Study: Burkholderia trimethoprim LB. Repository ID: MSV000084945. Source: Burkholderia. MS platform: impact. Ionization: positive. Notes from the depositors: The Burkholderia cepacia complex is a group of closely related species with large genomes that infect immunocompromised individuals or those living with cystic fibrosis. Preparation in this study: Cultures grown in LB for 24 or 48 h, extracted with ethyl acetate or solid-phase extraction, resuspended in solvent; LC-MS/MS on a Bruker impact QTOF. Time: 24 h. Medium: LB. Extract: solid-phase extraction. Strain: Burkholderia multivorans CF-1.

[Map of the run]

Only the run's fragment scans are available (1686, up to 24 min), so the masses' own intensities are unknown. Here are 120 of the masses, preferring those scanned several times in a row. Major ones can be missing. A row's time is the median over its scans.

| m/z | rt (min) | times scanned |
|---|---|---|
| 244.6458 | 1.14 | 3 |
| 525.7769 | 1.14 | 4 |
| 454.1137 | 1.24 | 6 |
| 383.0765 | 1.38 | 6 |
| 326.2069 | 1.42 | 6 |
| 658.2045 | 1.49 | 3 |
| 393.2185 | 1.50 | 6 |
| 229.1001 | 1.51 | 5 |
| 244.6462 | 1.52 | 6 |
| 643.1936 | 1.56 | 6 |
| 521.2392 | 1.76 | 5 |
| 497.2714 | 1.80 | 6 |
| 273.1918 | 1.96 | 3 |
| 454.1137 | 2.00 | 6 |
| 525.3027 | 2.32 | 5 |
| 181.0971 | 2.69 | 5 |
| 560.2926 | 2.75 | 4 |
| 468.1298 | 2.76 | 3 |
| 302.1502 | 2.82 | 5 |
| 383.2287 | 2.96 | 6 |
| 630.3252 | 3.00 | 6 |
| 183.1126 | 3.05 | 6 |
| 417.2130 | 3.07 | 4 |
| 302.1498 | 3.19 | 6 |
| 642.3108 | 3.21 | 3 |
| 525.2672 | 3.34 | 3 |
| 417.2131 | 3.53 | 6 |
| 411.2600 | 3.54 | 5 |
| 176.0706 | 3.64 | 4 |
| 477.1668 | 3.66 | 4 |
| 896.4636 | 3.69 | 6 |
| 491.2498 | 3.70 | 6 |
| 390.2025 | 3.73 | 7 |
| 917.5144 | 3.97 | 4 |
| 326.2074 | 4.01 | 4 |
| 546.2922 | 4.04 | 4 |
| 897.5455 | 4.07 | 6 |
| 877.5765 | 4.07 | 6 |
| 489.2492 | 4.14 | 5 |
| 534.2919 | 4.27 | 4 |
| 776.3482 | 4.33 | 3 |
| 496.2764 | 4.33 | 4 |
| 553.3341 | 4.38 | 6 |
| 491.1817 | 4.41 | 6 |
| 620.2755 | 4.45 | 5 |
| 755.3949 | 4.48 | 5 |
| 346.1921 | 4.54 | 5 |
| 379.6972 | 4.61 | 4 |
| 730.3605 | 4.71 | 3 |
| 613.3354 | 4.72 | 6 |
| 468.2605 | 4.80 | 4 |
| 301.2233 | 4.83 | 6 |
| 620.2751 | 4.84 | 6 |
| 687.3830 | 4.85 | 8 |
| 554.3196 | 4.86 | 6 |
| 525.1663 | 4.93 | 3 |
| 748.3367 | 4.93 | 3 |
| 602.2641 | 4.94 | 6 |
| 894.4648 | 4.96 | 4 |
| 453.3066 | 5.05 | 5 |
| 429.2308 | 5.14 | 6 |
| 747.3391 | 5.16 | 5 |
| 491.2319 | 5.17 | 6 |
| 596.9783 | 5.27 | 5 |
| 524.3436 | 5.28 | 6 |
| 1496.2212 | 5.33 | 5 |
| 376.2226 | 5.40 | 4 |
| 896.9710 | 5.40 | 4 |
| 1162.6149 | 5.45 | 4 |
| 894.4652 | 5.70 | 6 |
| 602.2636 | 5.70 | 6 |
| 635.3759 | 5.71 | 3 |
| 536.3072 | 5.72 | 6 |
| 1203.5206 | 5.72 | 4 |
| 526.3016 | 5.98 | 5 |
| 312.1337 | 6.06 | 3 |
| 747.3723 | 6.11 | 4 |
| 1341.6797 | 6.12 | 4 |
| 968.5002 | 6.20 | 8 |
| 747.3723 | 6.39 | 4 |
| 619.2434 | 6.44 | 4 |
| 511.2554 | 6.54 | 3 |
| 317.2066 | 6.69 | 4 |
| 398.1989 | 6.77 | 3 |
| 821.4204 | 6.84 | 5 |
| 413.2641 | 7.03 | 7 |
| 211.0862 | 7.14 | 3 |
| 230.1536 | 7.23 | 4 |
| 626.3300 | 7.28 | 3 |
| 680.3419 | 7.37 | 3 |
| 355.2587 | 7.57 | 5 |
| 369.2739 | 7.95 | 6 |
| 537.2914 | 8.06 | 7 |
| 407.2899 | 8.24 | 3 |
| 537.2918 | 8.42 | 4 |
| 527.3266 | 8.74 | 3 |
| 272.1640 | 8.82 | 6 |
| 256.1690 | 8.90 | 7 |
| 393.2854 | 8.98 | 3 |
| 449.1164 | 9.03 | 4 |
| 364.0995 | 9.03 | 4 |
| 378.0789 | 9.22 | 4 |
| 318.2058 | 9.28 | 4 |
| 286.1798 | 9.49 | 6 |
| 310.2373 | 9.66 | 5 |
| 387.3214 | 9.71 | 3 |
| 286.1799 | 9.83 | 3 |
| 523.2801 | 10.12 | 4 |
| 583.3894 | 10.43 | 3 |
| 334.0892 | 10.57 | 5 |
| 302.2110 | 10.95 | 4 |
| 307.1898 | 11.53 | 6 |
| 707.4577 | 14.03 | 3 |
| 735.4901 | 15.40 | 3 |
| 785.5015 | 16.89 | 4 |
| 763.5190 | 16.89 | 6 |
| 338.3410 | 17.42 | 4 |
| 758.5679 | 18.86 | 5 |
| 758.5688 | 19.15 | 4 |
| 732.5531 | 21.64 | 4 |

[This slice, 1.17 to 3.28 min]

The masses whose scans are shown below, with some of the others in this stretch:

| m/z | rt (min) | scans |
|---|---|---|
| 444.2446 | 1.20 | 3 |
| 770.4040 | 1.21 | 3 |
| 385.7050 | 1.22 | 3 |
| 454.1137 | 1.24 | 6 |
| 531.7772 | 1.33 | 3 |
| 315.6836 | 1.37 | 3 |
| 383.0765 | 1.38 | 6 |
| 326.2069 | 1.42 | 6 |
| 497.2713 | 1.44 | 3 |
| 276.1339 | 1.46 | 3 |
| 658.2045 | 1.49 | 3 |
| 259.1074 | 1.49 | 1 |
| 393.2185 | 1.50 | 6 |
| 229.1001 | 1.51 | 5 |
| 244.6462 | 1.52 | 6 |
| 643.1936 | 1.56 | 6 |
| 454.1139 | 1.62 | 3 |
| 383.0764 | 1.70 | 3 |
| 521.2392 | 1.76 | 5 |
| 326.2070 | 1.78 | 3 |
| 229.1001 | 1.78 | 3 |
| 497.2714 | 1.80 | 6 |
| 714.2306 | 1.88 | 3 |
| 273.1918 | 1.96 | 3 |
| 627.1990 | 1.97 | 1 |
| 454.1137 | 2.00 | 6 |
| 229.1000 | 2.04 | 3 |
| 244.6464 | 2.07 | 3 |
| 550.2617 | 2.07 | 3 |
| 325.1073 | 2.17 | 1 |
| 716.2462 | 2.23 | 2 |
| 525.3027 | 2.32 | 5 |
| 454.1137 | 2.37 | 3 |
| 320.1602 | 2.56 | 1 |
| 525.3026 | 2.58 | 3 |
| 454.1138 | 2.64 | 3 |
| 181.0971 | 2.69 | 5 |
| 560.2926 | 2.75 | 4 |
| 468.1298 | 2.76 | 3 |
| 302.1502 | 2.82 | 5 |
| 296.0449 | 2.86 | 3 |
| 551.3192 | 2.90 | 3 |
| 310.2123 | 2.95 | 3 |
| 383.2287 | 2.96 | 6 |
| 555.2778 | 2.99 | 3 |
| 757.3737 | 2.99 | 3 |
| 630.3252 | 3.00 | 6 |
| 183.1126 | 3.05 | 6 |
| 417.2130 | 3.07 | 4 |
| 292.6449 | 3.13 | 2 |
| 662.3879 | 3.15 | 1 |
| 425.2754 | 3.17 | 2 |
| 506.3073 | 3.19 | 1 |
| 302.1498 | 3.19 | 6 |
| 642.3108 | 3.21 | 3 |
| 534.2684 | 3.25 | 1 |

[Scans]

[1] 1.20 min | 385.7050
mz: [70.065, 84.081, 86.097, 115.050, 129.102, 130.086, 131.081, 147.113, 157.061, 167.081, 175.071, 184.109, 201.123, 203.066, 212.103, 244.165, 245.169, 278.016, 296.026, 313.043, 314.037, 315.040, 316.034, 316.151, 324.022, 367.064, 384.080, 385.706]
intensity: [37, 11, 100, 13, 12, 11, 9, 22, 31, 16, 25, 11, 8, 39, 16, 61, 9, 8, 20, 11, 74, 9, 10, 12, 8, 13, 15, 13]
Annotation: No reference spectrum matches. No confident formula. Low-mass fragments fit 167.081 C8H11N2O2+, 157.061 C6H9N2O3+, 147.113 C6H15N2O2+, 131.081 C5H11N2O2+, 130.086 C6H12NO2+, 129.102 C6H13N2O+, 115.050 C4H7N2O2+, 86.097 C5H12N+, 84.081 C5H10N+, 70.065 C4H8N+. Possible markers: 86.097 (leucine or isoleucine immonium), 70.065 (proline immonium).

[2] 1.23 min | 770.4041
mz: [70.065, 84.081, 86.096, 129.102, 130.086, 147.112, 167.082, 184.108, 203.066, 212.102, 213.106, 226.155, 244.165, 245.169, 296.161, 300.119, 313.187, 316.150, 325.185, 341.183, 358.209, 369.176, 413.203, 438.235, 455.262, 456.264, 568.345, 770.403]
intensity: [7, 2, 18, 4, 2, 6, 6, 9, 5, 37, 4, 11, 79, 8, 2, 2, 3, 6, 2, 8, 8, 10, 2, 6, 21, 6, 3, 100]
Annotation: Ion C33H56N9O12+, likely [M+H]+ of C33H55N9O12; structure open. (p = 0.95).
Candidates for C33H55N9O12 [M+H]+, with the chance of each: CCC(C)C(NC(=O)C(CC(=O)O)NC(=O)C(N)CO)C(=O)N1CCCC1C(=O)NC(CC(N)=O)C(=O)N1CCCC1C(=O)NC(CCCCN)C(=O)O (in silico): 0.06; CC(C)CC(NC(=O)C(CC(=O)O)NC(=O)C(N)CO)C(=O)N1CCCC1C(=O)NC(CC(N)=O)C(=O)N1CCCC1C(=O)NC(CCCCN)C(=O)O (in silico): 0.04; not listed: 0.90
Annotated peaks: 70.065 C4H8N+; 86.096 C5H12N+; 129.102 C6H13N2O+; 147.112 C6H15N2O2+; 167.082 C8H11N2O2+; 184.108 C8H14N3O2+; 203.066 C7H11N2O5+; 212.102 C9H14N3O3+; 226.155 C11H20N3O2+; 244.165 C11H22N3O3+; 316.150 C13H22N3O6+; 770.403 precursor

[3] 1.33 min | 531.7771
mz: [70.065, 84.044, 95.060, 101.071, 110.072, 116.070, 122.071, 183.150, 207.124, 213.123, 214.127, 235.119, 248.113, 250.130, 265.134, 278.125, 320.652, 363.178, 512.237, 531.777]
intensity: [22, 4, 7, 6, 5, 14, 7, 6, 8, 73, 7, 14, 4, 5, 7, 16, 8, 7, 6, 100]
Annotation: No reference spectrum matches. No confident formula. Low-mass fragments fit 122.071 C6H8N3+, 116.070 C5H10NO2+, 101.071 C4H9N2O+, 95.060 C5H7N2+, 84.044 C4H6NO+, 70.065 C4H8N+. Possible markers: 70.065 (proline immonium).

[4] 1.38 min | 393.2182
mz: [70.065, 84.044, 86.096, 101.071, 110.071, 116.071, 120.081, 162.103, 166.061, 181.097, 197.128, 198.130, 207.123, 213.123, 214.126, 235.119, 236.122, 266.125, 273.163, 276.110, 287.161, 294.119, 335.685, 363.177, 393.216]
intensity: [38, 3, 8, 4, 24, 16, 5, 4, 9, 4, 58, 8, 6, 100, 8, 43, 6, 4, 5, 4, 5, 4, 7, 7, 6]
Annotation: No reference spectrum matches. No confident formula. Low-mass fragments fit 116.071 C5H10NO2+, 110.071 C5H8N3+, 86.096 C5H12N+, 70.065 C4H8N+. Possible markers: 110.071 (histidine immonium), 70.065 (proline immonium).

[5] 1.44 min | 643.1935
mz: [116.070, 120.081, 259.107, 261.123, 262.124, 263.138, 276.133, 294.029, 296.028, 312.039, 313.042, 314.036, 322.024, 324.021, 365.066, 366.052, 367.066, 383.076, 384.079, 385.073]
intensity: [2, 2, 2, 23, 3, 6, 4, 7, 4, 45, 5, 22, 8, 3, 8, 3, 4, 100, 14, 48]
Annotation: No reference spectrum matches. Candidate ion formulas, none certain: C25H36N2NaO16+, score 0.12.

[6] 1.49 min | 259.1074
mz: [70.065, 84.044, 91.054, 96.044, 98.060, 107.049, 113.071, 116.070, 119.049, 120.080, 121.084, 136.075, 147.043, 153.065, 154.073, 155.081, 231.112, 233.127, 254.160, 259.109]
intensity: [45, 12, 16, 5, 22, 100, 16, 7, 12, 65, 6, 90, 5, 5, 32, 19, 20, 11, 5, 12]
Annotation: The ion is C14H15N2O3+. (p = 0.99). Class: Carboxylic acids and derivatives.
Annotated peaks: 70.065 C4H8N+; 84.044 C4H6NO+; 91.054 C7H7+; 96.044 C5H6NO+; 98.060 C5H8NO+; 107.049 C7H7O+; 113.071 C5H9N2O+; 116.070 C5H10NO2+; 119.049 C8H7O+; 120.080 C8H10N+; 136.075 C8H10NO+; 154.073 C7H10N2O2+•; 155.081 C7H11N2O2+; 231.112 C13H15N2O2+ (loss of CO); 259.109 precursor

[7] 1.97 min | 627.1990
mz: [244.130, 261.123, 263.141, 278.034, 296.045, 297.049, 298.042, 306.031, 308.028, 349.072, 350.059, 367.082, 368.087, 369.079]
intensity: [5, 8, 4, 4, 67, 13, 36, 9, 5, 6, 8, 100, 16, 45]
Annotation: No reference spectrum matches. No confident formula.

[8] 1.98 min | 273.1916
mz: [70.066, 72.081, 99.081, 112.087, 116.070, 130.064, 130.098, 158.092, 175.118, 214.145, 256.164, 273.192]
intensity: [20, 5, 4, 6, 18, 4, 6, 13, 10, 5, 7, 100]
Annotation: Ion C12H25N4O3+, likely [M+H]+ of C12H24N4O3; structure open. (p = 0.99). Class: Carboxylic acids and derivatives.
Annotated peaks: 70.066 C4H8N+; 72.081 C4H10N+; 99.081 C6H11O+; 112.087 C5H10N3+; 116.070 C5H10NO2+; 130.064 C9H8N+; 130.098 C5H12N3O+; 158.092 C6H12N3O2+; 175.118 C6H15N4O2+ (loss of C6H10O); 273.192 precursor

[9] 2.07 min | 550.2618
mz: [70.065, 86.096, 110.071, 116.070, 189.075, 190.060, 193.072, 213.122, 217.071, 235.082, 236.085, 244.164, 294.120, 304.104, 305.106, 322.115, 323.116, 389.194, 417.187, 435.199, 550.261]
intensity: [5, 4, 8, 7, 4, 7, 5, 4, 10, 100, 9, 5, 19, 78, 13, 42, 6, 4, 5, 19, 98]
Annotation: Ion formula probably C24H36N7O8+. (p = 0.63).
Annotated peaks: 70.065 C4H8N+; 86.096 C5H12N+; 110.071 C5H8N3+; 116.070 C5H10NO2+; 193.072 C8H9N4O2+; 235.082 C10H11N4O3+; 244.164 C11H22N3O3+; 294.120 C12H16N5O4+; 304.104 C13H14N5O4+; 322.115 C13H16N5O5+; 417.187 C19H25N6O5+; 550.261 precursor

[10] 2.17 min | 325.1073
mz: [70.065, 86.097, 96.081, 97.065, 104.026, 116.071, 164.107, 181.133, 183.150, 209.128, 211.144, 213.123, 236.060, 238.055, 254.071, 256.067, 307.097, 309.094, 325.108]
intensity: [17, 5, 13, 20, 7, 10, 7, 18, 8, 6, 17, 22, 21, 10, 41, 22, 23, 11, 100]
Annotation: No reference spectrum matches. No confident formula. Neutral losses: H2O to 307.097. Low-mass fragments fit 164.107 C10H14NO+, 116.071 C5H10NO2+, 97.065 C6H9O+, 96.081 C6H10N+, 86.097 C5H12N+, 70.065 C4H8N+. Possible markers: 70.065 (proline immonium).

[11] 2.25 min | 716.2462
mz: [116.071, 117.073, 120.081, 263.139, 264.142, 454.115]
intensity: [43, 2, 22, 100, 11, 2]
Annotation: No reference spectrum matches. No confident formula. Low-mass fragments fit 120.081 C8H10N+, 116.071 C5H10NO2+. Possible markers: 120.081 (phenylalanine immonium).

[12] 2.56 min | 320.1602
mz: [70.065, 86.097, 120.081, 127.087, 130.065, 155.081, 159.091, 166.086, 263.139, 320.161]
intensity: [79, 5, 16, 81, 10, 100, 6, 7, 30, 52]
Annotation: Tentatively Gly-Phe-Pro, NCC(=O)NC(Cc1ccccc1)C(=O)N1CCCC1C(=O)O or a related isomer (C16H21N3O4, [M+H]+). (p = 0.51).
Candidates for C16H21N3O4 [M+H]+, with the chance of each: Gly-Phe-Pro, NCC(=O)NC(Cc1ccccc1)C(=O)N1CCCC1C(=O)O: 0.34; Gly-Pro-Phe, NCC(=O)N1CCCC1C(=O)NC(Cc1ccccc1)C(=O)O: 0.15; not listed: 0.51
Annotated peaks: 70.065 C4H8N+; 86.097 C5H12N+; 120.081 C8H10N+; 127.087 C6H11N2O+; 130.065 C9H8N+; 155.081 C7H11N2O2+; 159.091 C10H11N2+; 166.086 C9H12NO2+; 263.139 C14H19N2O3+ (loss of C2H3NO); 320.161 precursor

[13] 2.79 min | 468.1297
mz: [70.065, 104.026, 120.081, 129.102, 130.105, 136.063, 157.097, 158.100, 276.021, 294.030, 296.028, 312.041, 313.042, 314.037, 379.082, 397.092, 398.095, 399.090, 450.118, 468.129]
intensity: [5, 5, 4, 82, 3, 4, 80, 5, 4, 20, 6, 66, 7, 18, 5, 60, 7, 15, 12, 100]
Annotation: Level 3: related to the [M+H]+ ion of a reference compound, CC(N)C(=O)CC(NC1C2C(C(=O)CC(O)C2O)C(=O)OC1(C)C(Cl)Cl)C(N)=O, with +CH2 (+14.0157 Da). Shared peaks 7, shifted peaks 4. Ion C18H28Cl2N3O7+, neutral C18H27Cl2N3O7. The link is tentative.
Annotated peaks: 104.026 C4H7ClN+; 129.102 C6H13N2O+; 157.097 C7H13N2O2+; 294.030 C11H14Cl2NO4+; 296.028 C8H11ClN3O7+; 312.041 C11H16Cl2NO5+; 379.082 C15H21Cl2N2O5+ (loss of C3H7NO2); 468.129 precursor

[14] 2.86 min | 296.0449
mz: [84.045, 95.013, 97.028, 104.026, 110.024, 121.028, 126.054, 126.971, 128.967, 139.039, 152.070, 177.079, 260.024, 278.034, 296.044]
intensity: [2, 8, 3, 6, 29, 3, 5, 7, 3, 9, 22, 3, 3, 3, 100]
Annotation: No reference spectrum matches. Candidate ion formulas, none certain: C9H16NO6P2+, score 0.26. Neutral losses: H2O to 278.034, 2 H2O to 260.024. Low-mass fragments fit 152.070 C8H10NO2+, 139.039 C7H7O3+, 110.024 C5H4NO2+, 97.028 C5H5O2+, 95.013 C5H3O2+, 84.045 C4H6NO+.

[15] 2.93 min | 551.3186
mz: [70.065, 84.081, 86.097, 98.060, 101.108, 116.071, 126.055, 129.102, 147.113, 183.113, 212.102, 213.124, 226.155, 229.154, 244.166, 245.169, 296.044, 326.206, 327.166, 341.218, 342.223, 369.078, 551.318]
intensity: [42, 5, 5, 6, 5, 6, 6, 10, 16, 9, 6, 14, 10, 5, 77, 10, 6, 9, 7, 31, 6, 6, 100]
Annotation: Ion C26H43N6O7+, likely [M+H]+ of C26H42N6O7; structure open. (p = 0.85). Class: Polypeptides.
Annotated peaks: 70.065 C4H8N+; 84.081 C5H10N+; 86.097 C5H12N+; 98.060 C5H8NO+; 101.108 C5H13N2+; 116.071 C5H10NO2+; 126.055 C6H8NO2+; 129.102 C6H13N2O+; 147.113 C6H15N2O2+; 183.113 C9H15N2O2+; 212.102 C9H14N3O3+; 226.155 C11H20N3O2+; 229.154 C11H21N2O3+; 244.166 C11H22N3O3+; 327.166 C14H23N4O5+; 341.218 C16H29N4O4+; 551.318 precursor

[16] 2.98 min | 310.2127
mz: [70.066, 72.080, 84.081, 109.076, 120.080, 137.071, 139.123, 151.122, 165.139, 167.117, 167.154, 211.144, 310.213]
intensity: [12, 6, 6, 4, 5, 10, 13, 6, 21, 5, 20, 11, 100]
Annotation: The ion is C16H28N3O3+. (p = 0.94).
Annotated peaks: 70.066 C4H8N+; 72.080 C4H10N+; 84.081 C5H10N+; 109.076 C6H9N2+; 120.080 C8H10N+; 137.071 C7H9N2O+; 139.123 C8H15N2+; 151.122 C9H15N2+; 165.139 C10H17N2+; 167.117 C9H15N2O+; 167.154 C10H19N2+; 211.144 C11H19N2O2+ (loss of C5H9NO); 310.213 precursor

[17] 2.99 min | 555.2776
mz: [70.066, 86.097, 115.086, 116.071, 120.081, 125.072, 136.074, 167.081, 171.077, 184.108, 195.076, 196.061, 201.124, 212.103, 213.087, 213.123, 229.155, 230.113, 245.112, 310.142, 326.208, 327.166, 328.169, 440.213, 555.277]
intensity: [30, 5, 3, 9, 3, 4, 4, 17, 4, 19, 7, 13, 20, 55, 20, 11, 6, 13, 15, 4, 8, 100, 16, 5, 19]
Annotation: Ion C24H39N6O9+, likely [M+H]+ of C24H38N6O9; structure open. (p = 0.96).
Candidates for C24H38N6O9 [M+H]+, with the chance of each: CCC(C)C(NC(=O)C(N)CC(=O)O)C(=O)N1CCCC1C(=O)NC(CC(N)=O)C(=O)N1CCCC1C(=O)O (in silico): 0.07; CC(C)CC(NC(=O)C(N)CC(=O)O)C(=O)N1CCCC1C(=O)NC(CC(N)=O)C(=O)N1CCCC1C(=O)O (in silico): 0.03; not listed: 0.90
Annotated peaks: 70.066 C4H8N+; 86.097 C5H12N+; 116.071 C5H10NO2+; 125.072 C6H9N2O+; 167.081 C8H11N2O2+; 184.108 C8H14N3O2+; 195.076 C9H11N2O3+; 201.124 C9H17N2O3+; 212.103 C9H14N3O3+; 213.087 C9H13N2O4+; 213.123 C10H17N2O3+; 229.155 C11H21N2O3+; 230.113 C9H16N3O4+; 245.112 C10H17N2O5+; 326.208 C16H28N3O4+; 440.213 C19H30N5O7+; 555.277 precursor

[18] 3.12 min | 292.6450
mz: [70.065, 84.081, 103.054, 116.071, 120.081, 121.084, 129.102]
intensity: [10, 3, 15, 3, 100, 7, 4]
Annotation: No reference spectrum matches. No confident formula. Low-mass fragments fit 70.065 C4H8N+.

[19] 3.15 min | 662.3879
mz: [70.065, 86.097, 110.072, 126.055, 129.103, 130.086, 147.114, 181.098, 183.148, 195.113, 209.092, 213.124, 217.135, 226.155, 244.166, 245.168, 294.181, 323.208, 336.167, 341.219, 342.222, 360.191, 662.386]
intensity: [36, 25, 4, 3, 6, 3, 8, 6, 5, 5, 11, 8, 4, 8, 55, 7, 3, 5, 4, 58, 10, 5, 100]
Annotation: Ion C32H52N7O8+, likely [M+H]+ of C32H51N7O8; structure open. (p = 0.91). Class: Polypeptides.
Candidates for C32H51N7O8 [M+H]+, with the chance of each: CCC(C)C(NC(=O)C1CCCN1C(=O)C1CCC(=O)N1)C(=O)N1CCCC1C(=O)N1CCCC1C(=O)NC(CCCCN)C(=O)O (in silico): 0.15; CC(C)CC(NC(=O)C1CCCN1C(=O)C1CCC(=O)N1)C(=O)N1CCCC1C(=O)N1CCCC1C(=O)NC(CCCCN)C(=O)O (in silico): 0.03; not listed: 0.82
Annotated peaks: 70.065 C4H8N+; 86.097 C5H12N+; 110.072 C5H8N3+; 126.055 C6H8NO2+; 129.103 C6H13N2O+; 130.086 C6H12NO2+; 181.098 C9H13N2O2+; 195.113 C10H15N2O2+; 209.092 C10H13N2O3+; 213.124 C10H17N2O3+; 226.155 C11H20N3O2+; 244.166 C11H22N3O3+; 294.181 C15H24N3O3+; 323.208 C16H27N4O3+; 336.167 C15H22N5O4+; 341.219 C16H29N4O4+; 662.386 precursor

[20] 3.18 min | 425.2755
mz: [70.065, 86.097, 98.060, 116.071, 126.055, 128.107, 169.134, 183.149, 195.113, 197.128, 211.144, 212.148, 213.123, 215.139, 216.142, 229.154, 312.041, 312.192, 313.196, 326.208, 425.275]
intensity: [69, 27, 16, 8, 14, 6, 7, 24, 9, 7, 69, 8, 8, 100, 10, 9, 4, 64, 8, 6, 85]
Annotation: Ion C21H37N4O5+, likely [M+H]+ of C21H36N4O5; structure open. (p = 0.98). Class: Polypeptides.
Candidates for C21H36N4O5 [M+H]+, with the chance of each: CCC(C)C(N)C(=O)N1CCCC1C(=O)N1CCCC1C(=O)NC(C(=O)O)C(C)C (in silico): 0.12; CC(C)CC(N)C(=O)N1CCCC1C(=O)N1CCCC1C(=O)NC(C(=O)O)C(C)C (in silico): 0.06; not listed: 0.82
Annotated peaks: 70.065 C4H8N+; 86.097 C5H12N+; 98.060 C5H8NO+; 116.071 C5H10NO2+; 126.055 C6H8NO2+; 128.107 C7H14NO+; 169.134 C9H17N2O+; 183.149 C10H19N2O+; 195.113 C10H15N2O2+; 197.128 C10H17N2O2+; 211.144 C11H19N2O2+; 213.123 C10H17N2O3+; 215.139 C10H19N2O3+; 229.154 C11H21N2O3+; 312.192 C15H26N3O4+; 326.208 C16H28N3O4+ (loss of C5H9NO); 425.275 precursor

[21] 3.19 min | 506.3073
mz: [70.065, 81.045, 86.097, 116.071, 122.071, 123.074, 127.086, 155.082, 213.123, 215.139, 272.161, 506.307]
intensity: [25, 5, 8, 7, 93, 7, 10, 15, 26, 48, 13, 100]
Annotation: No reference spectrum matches. No confident formula. Low-mass fragments fit 127.086 C6H11N2O+, 122.071 C6H8N3+, 116.071 C5H10NO2+, 81.045 C4H5N2+, 70.065 C4H8N+. Possible markers: 70.065 (proline immonium).

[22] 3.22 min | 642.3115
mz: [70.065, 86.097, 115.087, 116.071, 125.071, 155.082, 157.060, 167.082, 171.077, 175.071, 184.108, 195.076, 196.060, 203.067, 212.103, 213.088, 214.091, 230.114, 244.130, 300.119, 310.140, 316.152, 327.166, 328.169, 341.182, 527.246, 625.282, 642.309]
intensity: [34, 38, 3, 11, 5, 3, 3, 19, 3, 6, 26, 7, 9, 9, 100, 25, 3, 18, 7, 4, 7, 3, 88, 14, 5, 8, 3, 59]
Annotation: Ion C27H44N7O11+, likely [M+H]+ of C27H43N7O11; structure open. (p = 0.98). Class: Polypeptides.
Annotated peaks: 70.065 C4H8N+; 86.097 C5H12N+; 116.071 C5H10NO2+; 125.071 C6H9N2O+; 167.082 C8H11N2O2+; 175.071 C6H11N2O4+; 184.108 C8H14N3O2+; 195.076 C9H11N2O3+; 196.060 C9H10NO4+; 212.103 C9H14N3O3+; 230.114 C9H16N3O4+; 327.166 C14H23N4O5+; 341.182 C15H25N4O5+; 527.246 C22H35N6O9+; 642.309 precursor

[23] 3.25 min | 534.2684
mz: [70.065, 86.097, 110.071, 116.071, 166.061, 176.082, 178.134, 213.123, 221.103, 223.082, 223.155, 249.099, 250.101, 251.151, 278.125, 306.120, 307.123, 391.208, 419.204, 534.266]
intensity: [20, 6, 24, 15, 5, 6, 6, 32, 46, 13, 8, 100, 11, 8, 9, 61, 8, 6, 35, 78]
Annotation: Ion C24H36N7O7+, likely [M+H]+ of C24H35N7O7; structure open. (p = 0.82).
Candidates for C24H35N7O7 [M+H]+, with the chance of each: CC(C)CC(NC(=O)CNC(=O)C(Cc1cnc[nH]1)NC(=O)C1CCC(=O)N1)C(=O)N1CCCC1C(=O)O (in silico): 0.08; CCC(C)C(NC(=O)CNC(=O)C(Cc1cnc[nH]1)NC(=O)C1CCC(=O)N1)C(=O)N1CCCC1C(=O)O (in silico): 0.05; not listed: 0.87
Annotated peaks: 70.065 C4H8N+; 86.097 C5H12N+; 110.071 C5H8N3+; 116.071 C5H10NO2+; 166.061 C7H8N3O2+; 176.082 C9H10N3O+; 178.134 C10H16N3+; 213.123 C10H17N2O3+; 221.103 C10H13N4O2+; 223.082 C9H11N4O3+; 223.155 C11H19N4O+; 249.099 C11H13N4O3+; 278.125 C12H16N5O3+; 306.120 C13H16N5O4+; 391.208 C18H27N6O4+; 419.204 C19H27N6O5+; 534.266 precursor

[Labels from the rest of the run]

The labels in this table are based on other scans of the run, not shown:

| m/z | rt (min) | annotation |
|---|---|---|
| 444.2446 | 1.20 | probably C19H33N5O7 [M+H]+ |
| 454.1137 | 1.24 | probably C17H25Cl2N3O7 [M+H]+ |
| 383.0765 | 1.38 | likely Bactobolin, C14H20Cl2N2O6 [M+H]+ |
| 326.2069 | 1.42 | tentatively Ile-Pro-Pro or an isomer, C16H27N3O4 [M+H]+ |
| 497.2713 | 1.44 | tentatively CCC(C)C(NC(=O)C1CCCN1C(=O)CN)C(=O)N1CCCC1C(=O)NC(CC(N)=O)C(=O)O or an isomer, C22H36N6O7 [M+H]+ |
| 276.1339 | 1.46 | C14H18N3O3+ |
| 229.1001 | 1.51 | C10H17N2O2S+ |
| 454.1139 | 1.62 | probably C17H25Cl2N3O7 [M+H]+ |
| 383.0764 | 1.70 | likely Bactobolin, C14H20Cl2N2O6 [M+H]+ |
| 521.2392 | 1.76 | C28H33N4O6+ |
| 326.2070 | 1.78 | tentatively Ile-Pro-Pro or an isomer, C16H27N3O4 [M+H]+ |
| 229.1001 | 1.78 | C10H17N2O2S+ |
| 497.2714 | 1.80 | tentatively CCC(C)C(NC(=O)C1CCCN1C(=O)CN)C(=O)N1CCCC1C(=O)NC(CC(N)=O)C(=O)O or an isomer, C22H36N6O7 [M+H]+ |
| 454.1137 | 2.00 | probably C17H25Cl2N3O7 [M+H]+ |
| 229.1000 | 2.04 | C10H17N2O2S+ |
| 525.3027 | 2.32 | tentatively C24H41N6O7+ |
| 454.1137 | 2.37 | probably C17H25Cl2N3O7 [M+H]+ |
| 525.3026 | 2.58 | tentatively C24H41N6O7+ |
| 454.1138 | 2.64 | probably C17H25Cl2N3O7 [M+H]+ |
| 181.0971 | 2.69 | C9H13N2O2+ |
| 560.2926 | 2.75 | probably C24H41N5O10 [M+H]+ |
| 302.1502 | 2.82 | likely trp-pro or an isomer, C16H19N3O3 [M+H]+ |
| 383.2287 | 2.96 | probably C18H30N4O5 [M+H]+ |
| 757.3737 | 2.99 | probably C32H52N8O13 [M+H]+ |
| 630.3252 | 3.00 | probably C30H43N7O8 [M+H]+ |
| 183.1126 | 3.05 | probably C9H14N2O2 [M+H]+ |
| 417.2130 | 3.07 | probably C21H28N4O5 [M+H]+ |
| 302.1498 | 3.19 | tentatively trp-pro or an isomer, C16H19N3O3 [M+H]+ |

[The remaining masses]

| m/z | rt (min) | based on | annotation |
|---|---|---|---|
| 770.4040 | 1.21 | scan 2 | probably C33H55N9O12 [M+H]+ |
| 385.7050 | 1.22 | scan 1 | no label |
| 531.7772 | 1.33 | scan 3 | no label |
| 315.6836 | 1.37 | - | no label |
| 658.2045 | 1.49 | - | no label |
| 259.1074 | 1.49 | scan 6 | C14H15N2O3+ |
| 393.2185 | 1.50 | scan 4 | no label |
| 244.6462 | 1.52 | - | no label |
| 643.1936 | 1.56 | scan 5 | no label |
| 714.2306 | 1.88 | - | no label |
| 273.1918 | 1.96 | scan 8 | probably C12H24N4O3 [M+H]+ |
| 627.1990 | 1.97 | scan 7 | no label |
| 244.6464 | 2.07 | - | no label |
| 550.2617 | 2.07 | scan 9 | tentatively C24H36N7O8+ |
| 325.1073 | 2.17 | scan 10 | no label |
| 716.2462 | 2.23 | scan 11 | no label |
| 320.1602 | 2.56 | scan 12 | tentatively Gly-Phe-Pro or an isomer, C16H21N3O4 [M+H]+ |
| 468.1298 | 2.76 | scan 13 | probably C18H27Cl2N3O7 [M+H]+ |
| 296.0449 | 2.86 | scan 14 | no label |
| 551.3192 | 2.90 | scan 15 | probably C26H42N6O7 [M+H]+ |
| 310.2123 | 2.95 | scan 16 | C16H28N3O3+ |
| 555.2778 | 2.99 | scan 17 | probably C24H38N6O9 [M+H]+ |
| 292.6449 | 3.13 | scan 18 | no label |
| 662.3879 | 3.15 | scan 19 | probably C32H51N7O8 [M+H]+ |
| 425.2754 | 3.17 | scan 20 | probably C21H36N4O5 [M+H]+ |
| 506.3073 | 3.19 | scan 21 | no label |
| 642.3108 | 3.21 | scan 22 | probably C27H43N7O11 [M+H]+ |
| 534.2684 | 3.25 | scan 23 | probably C24H35N7O7 [M+H]+ |